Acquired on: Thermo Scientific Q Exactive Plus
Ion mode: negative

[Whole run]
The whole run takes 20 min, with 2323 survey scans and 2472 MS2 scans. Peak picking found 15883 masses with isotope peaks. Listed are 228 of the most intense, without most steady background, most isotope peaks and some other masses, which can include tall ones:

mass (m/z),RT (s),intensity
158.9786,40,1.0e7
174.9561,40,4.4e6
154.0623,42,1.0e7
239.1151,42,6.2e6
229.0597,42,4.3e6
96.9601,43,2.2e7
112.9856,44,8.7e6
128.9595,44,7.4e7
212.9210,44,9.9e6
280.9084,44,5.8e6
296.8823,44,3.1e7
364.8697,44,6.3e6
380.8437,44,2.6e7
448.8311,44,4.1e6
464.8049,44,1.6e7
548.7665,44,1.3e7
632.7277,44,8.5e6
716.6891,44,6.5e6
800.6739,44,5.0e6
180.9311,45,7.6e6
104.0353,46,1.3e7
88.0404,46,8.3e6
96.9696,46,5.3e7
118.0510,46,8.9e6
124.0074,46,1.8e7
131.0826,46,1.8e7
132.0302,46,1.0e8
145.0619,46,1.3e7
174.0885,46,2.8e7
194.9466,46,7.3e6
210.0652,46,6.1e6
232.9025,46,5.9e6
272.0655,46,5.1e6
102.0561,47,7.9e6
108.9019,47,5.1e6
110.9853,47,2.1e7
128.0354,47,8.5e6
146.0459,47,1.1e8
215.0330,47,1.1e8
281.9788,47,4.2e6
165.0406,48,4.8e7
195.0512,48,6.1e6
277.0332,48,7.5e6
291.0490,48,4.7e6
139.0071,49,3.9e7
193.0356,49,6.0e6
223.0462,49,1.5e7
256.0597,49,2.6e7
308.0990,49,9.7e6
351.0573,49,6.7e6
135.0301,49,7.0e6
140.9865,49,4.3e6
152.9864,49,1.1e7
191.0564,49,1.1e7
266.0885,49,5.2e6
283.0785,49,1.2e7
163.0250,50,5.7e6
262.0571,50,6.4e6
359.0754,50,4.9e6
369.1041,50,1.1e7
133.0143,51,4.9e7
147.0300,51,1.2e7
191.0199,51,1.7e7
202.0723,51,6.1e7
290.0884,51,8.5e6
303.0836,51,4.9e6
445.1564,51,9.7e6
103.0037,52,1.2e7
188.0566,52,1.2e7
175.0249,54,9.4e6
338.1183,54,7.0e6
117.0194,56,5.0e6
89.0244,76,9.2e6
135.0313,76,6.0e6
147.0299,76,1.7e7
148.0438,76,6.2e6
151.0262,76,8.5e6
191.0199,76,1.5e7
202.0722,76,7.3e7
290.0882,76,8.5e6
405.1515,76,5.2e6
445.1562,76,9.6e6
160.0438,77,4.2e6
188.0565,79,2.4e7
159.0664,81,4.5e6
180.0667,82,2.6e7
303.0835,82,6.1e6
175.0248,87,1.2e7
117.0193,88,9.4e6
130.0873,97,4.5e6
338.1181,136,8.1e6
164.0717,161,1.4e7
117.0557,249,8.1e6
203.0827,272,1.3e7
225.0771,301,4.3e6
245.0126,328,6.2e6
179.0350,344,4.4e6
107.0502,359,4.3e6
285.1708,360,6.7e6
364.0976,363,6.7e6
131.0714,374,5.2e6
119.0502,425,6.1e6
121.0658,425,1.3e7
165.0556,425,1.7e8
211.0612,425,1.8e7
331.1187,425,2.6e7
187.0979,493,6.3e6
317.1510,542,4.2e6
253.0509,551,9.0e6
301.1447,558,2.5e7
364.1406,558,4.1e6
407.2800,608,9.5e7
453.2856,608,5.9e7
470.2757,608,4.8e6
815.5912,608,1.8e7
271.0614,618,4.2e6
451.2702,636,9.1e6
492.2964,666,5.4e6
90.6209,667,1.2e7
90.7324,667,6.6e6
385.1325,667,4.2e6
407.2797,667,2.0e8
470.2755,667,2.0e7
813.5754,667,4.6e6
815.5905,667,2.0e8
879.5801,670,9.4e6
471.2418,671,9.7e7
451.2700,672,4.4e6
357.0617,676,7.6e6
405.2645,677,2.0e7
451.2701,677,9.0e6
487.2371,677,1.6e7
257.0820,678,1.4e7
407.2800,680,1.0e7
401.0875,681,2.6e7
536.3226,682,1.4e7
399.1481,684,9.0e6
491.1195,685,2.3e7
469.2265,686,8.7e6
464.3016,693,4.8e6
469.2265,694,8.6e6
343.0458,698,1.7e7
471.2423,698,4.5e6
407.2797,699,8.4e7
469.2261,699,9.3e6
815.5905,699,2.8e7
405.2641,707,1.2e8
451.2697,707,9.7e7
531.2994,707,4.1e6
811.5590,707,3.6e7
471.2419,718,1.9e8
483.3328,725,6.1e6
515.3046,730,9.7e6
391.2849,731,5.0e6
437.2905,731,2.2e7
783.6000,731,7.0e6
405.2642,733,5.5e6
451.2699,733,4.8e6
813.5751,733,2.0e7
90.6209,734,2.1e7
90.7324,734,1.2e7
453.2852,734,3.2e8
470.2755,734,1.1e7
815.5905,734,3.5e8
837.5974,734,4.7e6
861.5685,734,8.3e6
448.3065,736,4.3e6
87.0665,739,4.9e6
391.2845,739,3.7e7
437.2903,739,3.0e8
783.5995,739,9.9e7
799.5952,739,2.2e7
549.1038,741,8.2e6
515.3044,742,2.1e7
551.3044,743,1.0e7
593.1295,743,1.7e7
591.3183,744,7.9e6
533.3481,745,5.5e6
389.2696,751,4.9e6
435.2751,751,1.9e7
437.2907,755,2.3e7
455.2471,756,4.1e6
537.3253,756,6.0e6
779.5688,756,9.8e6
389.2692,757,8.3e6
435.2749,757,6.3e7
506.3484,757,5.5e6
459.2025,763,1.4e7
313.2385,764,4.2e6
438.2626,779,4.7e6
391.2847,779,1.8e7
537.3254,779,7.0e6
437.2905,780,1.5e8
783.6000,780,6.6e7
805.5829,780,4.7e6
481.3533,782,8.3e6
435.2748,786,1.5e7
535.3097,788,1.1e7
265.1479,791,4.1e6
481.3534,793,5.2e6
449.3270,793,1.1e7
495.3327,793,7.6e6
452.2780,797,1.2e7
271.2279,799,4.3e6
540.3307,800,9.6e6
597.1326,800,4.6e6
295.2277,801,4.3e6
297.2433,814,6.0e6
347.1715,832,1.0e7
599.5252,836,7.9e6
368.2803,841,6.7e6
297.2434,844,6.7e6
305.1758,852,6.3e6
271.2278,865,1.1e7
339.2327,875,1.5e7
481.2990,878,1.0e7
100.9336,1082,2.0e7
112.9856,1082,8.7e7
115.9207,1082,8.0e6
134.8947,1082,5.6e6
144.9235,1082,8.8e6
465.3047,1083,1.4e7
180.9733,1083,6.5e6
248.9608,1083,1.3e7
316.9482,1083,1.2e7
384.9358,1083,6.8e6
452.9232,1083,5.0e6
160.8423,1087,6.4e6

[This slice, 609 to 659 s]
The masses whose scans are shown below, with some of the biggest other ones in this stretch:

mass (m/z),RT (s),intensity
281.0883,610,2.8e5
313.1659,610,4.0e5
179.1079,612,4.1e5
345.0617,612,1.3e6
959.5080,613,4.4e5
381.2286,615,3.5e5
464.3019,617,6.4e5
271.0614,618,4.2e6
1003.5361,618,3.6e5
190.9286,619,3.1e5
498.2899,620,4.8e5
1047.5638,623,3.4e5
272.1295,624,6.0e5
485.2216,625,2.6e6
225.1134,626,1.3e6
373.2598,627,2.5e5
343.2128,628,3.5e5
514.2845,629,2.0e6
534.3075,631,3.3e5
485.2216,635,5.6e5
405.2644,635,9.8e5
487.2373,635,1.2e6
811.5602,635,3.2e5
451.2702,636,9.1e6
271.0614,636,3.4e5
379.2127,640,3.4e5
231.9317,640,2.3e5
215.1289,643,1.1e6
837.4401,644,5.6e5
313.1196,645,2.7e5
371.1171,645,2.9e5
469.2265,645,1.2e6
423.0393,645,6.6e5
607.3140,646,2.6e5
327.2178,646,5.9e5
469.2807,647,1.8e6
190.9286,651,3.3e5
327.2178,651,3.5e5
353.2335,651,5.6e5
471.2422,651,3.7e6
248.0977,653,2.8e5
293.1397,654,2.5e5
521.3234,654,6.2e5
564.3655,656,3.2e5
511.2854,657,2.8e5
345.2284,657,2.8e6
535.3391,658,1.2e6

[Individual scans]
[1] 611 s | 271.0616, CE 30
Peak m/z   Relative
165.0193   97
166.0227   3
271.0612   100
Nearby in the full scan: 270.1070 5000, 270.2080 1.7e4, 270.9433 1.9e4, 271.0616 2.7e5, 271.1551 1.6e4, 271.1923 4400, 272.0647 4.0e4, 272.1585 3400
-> [M-H]- of C15H12O5; best candidate, uncertain: BIDD:ER0071, O=C1c2c(O)cc(O)cc2OCC1c1ccc(O)cc1.
Assigned peaks:
165.0193 C8H5O4-
271.0612 C15H11O5- precursor
Candidates for C15H12O5 [M-H]-, with the chance of each:
BIDD:ER0071, O=C1c2c(O)cc(O)cc2OCC1c1ccc(O)cc1, p=0.60
8-Hydroxydihydrodaidzein, O=C1c2ccc(O)c(O)c2OCC1c1ccc(O)cc1, p=0.04
5,7-dihydroxy-3-(4-hydroxyphenyl)-3,4-dihydrochromen-2-one, O=C1Oc2cc(O)cc(O)c2CC1c1ccc(O)cc1, p=0.04
6-Hydroxydihydrodaidzein, O=C1c2cc(O)c(O)cc2OCC1c1ccc(O)cc1, p=0.03
other, p=0.29

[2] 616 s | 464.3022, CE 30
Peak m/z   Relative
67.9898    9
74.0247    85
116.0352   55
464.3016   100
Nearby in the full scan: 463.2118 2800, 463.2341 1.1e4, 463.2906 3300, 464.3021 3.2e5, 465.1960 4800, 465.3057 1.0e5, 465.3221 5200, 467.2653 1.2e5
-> C26H42NO6-; most likely C26H43NO6 as [M-H]-. No structure assigned.
Assigned peaks:
67.9898 C3O2-•
74.0247 C2H4NO2-
116.0352 C4H6NO3-
464.3016 C26H42NO6- precursor
Candidates for C26H43NO6 [M-H]-, with the chance of each:
CC(C(O)CC(=O)NCC(=O)O)C1CCC2C3C(O)CC4CC(O)CCC4(C)C3CCC12C (in silico), p=0.11
other, p=0.89

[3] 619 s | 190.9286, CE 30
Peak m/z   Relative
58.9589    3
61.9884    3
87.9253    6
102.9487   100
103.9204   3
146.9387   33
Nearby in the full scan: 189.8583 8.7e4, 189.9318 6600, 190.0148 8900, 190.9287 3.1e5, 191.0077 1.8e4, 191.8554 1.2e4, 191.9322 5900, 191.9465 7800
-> Reads as inorganic or metal-containing ion.

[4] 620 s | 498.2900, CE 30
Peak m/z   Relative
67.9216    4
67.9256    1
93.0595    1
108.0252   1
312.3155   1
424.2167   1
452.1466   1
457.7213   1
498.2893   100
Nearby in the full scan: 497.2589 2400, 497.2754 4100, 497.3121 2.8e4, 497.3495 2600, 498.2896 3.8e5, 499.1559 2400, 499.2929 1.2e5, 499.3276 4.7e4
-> Ion formula probably C26H44NO6S-. This scan alone may not settle the call.

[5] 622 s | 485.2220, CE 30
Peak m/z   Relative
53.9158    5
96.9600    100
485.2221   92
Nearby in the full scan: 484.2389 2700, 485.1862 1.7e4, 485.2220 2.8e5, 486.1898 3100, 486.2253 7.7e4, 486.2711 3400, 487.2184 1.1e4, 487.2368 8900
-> C24H37O8S-; most likely C24H38O8S as [M-H]-. No structure assigned.
Assigned peaks:
96.9600 HO4S-
485.2221 C24H37O8S- precursor
Candidates for C24H38O8S [M-H]-, with the chance of each:
CC(CCC(=O)O)C1CCC2C3C(OS(=O)(=O)O)CC4CC(=O)CCC4(C)C3CC(O)C12C, p=0.23
CC(CCC(=O)O)C1CCC2C3C(O)CC4CC(OS(=O)(=O)O)CCC4(C)C3CC(=O)C12C (in silico), p=0.05
other, p=0.72

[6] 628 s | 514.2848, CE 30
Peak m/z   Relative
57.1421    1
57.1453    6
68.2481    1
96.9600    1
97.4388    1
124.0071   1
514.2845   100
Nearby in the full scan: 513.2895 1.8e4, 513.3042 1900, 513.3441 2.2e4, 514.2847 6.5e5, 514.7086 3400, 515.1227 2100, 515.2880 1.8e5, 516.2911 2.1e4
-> Ion formula probably C26H44NO7S-. This scan alone may not settle the call.

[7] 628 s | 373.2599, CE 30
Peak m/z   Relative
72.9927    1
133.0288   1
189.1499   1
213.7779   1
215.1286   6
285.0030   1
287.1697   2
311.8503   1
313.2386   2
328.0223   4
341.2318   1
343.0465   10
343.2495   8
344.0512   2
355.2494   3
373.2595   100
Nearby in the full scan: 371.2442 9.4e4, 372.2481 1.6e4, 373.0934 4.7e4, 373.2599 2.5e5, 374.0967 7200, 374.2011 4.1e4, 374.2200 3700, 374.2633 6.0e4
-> Mass differences fit H2O to 355.2494, CH2O to 343.2495, C2H4O2 to 313.2386. No formula scored well. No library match.

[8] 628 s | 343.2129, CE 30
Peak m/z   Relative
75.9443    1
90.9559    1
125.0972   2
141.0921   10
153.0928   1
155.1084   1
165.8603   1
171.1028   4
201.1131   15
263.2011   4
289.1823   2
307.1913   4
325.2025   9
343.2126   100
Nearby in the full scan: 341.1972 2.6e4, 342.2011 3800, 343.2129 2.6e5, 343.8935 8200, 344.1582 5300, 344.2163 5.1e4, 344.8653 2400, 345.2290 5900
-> A weak lead: FA 18:2;O4, C18H32O6, [M-H]-.
Assigned peaks:
125.0972 C8H13O-
141.0921 C8H13O2-
153.0928 C9H13O2-
155.1084 C9H15O2-
171.1028 C9H15O3-
201.1131 C10H17O4-
263.2011 C17H27O2-
307.1913 C18H27O4-
325.2025 C18H29O5-
343.2126 C18H31O6- precursor

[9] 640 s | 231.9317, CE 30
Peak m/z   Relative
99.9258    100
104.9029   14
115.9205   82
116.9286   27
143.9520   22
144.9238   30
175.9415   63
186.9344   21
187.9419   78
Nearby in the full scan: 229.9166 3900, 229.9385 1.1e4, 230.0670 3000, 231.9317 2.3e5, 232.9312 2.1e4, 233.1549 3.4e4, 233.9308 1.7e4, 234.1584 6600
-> Reads as inorganic or metal-containing ion.

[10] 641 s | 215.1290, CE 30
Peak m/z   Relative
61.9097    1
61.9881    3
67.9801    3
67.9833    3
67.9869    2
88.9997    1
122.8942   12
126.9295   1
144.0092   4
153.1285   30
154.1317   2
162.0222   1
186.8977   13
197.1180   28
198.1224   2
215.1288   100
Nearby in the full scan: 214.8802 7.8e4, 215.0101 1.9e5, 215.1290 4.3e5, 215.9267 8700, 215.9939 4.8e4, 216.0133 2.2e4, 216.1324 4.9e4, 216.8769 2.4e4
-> C11H19O4-; most likely C11H20O4 as [M-H]-. No structure assigned. Class: Fatty Acyls. This scan alone may not settle the call.
Assigned peaks:
153.1285 C10H17O-
197.1180 C11H17O3-
215.1288 C11H19O4- precursor

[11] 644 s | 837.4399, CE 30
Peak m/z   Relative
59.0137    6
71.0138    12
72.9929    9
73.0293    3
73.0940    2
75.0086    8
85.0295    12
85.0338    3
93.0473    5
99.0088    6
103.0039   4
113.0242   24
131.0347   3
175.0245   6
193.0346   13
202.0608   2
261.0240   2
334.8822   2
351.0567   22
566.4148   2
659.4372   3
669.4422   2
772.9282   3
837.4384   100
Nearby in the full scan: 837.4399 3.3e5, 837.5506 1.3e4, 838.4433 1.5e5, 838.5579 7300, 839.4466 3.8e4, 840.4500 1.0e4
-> No formula scored well. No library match.

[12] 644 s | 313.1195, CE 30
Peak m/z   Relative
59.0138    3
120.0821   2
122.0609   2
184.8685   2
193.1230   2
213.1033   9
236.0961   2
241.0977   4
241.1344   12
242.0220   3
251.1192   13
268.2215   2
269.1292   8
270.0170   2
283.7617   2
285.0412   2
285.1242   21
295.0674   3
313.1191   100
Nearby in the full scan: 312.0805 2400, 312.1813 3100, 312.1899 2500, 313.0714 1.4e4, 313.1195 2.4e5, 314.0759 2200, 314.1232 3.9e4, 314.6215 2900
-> C17H17N2O4-; most likely C17H18N2O4 as [M-H]-. No structure assigned.
Assigned peaks:
59.0138 C2H3O2-
120.0821 C8H10N-
122.0609 C7H8NO-
213.1033 C13H13N2O-
236.0961 C15H12N2O-•
241.0977 C14H13N2O2-
241.1344 C15H17N2O-
251.1192 C16H15N2O-
269.1292 C16H17N2O2-
285.1242 C16H17N2O3-
313.1191 C17H17N2O4- precursor

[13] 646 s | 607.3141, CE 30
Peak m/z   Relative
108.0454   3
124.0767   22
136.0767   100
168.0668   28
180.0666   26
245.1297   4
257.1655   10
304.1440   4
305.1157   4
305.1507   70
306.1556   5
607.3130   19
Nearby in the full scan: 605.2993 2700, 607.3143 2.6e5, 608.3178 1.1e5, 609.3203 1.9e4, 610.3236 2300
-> C33H43N4O7-; most likely C33H44N4O7 as [M-H]-. No structure assigned.
Assigned peaks:
124.0767 C7H10NO-
136.0767 C8H10NO-
168.0668 C8H10NO3-
180.0666 C9H10NO3-
245.1297 C14H17N2O2-
257.1655 C16H21N2O-
305.1507 C16H21N2O4-
607.3130 C33H43N4O7- precursor

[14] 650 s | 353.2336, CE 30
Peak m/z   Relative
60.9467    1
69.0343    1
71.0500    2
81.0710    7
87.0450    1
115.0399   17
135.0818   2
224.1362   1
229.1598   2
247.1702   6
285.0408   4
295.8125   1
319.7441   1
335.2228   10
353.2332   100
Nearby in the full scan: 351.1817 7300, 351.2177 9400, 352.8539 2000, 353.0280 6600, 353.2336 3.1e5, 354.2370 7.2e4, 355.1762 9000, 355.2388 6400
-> C20H33O5-; most likely C20H34O5 as [M-H]-. No structure assigned.
Assigned peaks:
69.0343 C4H5O-
71.0500 C4H7O-
81.0710 C6H9-
87.0450 C4H7O2-
115.0399 C5H7O3-
135.0818 C9H11O-
247.1702 C16H23O2-
335.2228 C20H31O4-
353.2332 C20H33O5- precursor

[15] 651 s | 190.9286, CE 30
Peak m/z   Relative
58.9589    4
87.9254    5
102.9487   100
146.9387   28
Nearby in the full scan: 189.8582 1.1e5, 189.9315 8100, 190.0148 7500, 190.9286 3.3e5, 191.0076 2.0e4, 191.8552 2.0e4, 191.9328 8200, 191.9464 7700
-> Reads as inorganic or metal-containing ion.

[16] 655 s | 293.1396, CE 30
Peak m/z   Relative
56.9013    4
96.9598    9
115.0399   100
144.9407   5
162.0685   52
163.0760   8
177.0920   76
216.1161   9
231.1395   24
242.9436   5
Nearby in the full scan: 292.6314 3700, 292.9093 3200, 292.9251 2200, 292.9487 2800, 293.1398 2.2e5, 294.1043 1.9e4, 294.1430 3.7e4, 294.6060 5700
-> Ion formula C16H21O5-; adduct and structure open.
Assigned peaks:
115.0399 C5H7O3-
162.0685 C10H10O2-•
163.0760 C10H11O2-
177.0920 C11H13O2-
231.1395 C15H19O2-

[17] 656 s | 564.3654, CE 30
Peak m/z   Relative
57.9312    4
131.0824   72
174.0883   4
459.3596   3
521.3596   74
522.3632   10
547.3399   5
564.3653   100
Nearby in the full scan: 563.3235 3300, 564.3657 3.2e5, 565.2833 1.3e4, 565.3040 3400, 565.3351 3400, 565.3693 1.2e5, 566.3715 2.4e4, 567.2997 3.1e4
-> C30H50N3O7-; most likely C30H51N3O7 as [M-H]-. No structure assigned.
Assigned peaks:
131.0824 C5H11N2O2-
174.0883 C6H12N3O3-
521.3596 C29H49N2O6-
547.3399 C30H47N2O7-
564.3653 C30H50N3O7- precursor

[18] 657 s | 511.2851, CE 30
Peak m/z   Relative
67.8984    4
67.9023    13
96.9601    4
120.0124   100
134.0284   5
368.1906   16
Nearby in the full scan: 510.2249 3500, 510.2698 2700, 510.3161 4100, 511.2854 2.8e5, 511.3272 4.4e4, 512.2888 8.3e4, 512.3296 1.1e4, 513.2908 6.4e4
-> Tentative formulas, best first: C26H43N2O6S-, score 0.70. If right, neutral C26H44N2O6S, [M-H]-. Assuming C26H43N2O6S-: fragment formulas: 368.1906 C19H30NO4S-, 134.0284 C4H8NO2S-, 120.0124 C3H6NO2S-, 96.9601 HO4S-. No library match.

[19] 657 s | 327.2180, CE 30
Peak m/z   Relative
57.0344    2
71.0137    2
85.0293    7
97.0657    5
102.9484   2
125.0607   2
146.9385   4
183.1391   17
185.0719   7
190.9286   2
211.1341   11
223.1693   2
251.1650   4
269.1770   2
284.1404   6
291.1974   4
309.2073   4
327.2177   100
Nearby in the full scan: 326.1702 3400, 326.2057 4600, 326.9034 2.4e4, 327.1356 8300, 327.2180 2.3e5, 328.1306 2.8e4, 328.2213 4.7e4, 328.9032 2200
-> Ion formula C18H31O5-; adduct and structure open. Class: Fatty Acyls.
Assigned peaks:
57.0344 C3H5O-
71.0137 C3H3O2-
85.0293 C4H5O2-
97.0657 C6H9O-
125.0607 C7H9O2-
183.1391 C11H19O2-
211.1341 C12H19O3-
223.1693 C14H23O2-
251.1650 C15H23O3-
291.1974 C18H27O3-
309.2073 C18H29O4-
327.2177 C18H31O5- precursor

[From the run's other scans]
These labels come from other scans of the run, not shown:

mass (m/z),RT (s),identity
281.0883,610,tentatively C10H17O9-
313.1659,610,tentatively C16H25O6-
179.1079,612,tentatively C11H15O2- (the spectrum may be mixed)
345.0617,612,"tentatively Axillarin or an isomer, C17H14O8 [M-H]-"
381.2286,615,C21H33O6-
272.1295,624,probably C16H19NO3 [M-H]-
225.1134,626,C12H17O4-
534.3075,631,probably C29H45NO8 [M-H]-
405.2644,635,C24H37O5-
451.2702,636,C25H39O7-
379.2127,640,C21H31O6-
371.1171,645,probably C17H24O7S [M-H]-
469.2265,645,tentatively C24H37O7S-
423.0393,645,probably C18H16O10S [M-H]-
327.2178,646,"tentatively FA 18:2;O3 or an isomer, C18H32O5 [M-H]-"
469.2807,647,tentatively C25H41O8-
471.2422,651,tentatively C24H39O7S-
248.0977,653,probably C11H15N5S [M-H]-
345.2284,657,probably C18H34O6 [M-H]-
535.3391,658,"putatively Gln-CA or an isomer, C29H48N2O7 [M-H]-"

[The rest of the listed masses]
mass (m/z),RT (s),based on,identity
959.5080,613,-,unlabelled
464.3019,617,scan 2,probably C26H43NO6 [M-H]-
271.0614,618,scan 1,"tentatively BIDD:ER0071, C15H12O5 [M-H]-"
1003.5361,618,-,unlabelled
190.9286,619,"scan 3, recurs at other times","probably an inorganic or metal-containing ion (perhaps background, or a peak's tail)"
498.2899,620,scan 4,tentatively C26H44NO6S-
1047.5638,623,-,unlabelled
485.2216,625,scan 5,probably C24H38O8S [M-H]-
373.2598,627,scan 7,unlabelled
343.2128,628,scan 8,"tentatively FA 18:2;O4, C18H32O6 [M-H]-"
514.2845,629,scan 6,tentatively C26H44NO7S-
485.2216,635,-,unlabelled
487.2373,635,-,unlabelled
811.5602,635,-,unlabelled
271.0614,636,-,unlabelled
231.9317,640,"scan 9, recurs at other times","probably an inorganic or metal-containing ion (perhaps background, or a peak's tail)"
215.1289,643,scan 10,probably C11H20O4 [M-H]-
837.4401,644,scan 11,unlabelled
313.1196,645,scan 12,probably C17H18N2O4 [M-H]-
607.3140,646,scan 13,probably C33H44N4O7 [M-H]-
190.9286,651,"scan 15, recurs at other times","probably an inorganic or metal-containing ion (perhaps background, or a peak's tail)"
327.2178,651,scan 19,C18H31O5-
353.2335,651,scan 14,probably C20H34O5 [M-H]-
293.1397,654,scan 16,C16H21O5-
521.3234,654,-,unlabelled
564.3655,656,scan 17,probably C30H51N3O7 [M-H]-
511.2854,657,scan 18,unlabelled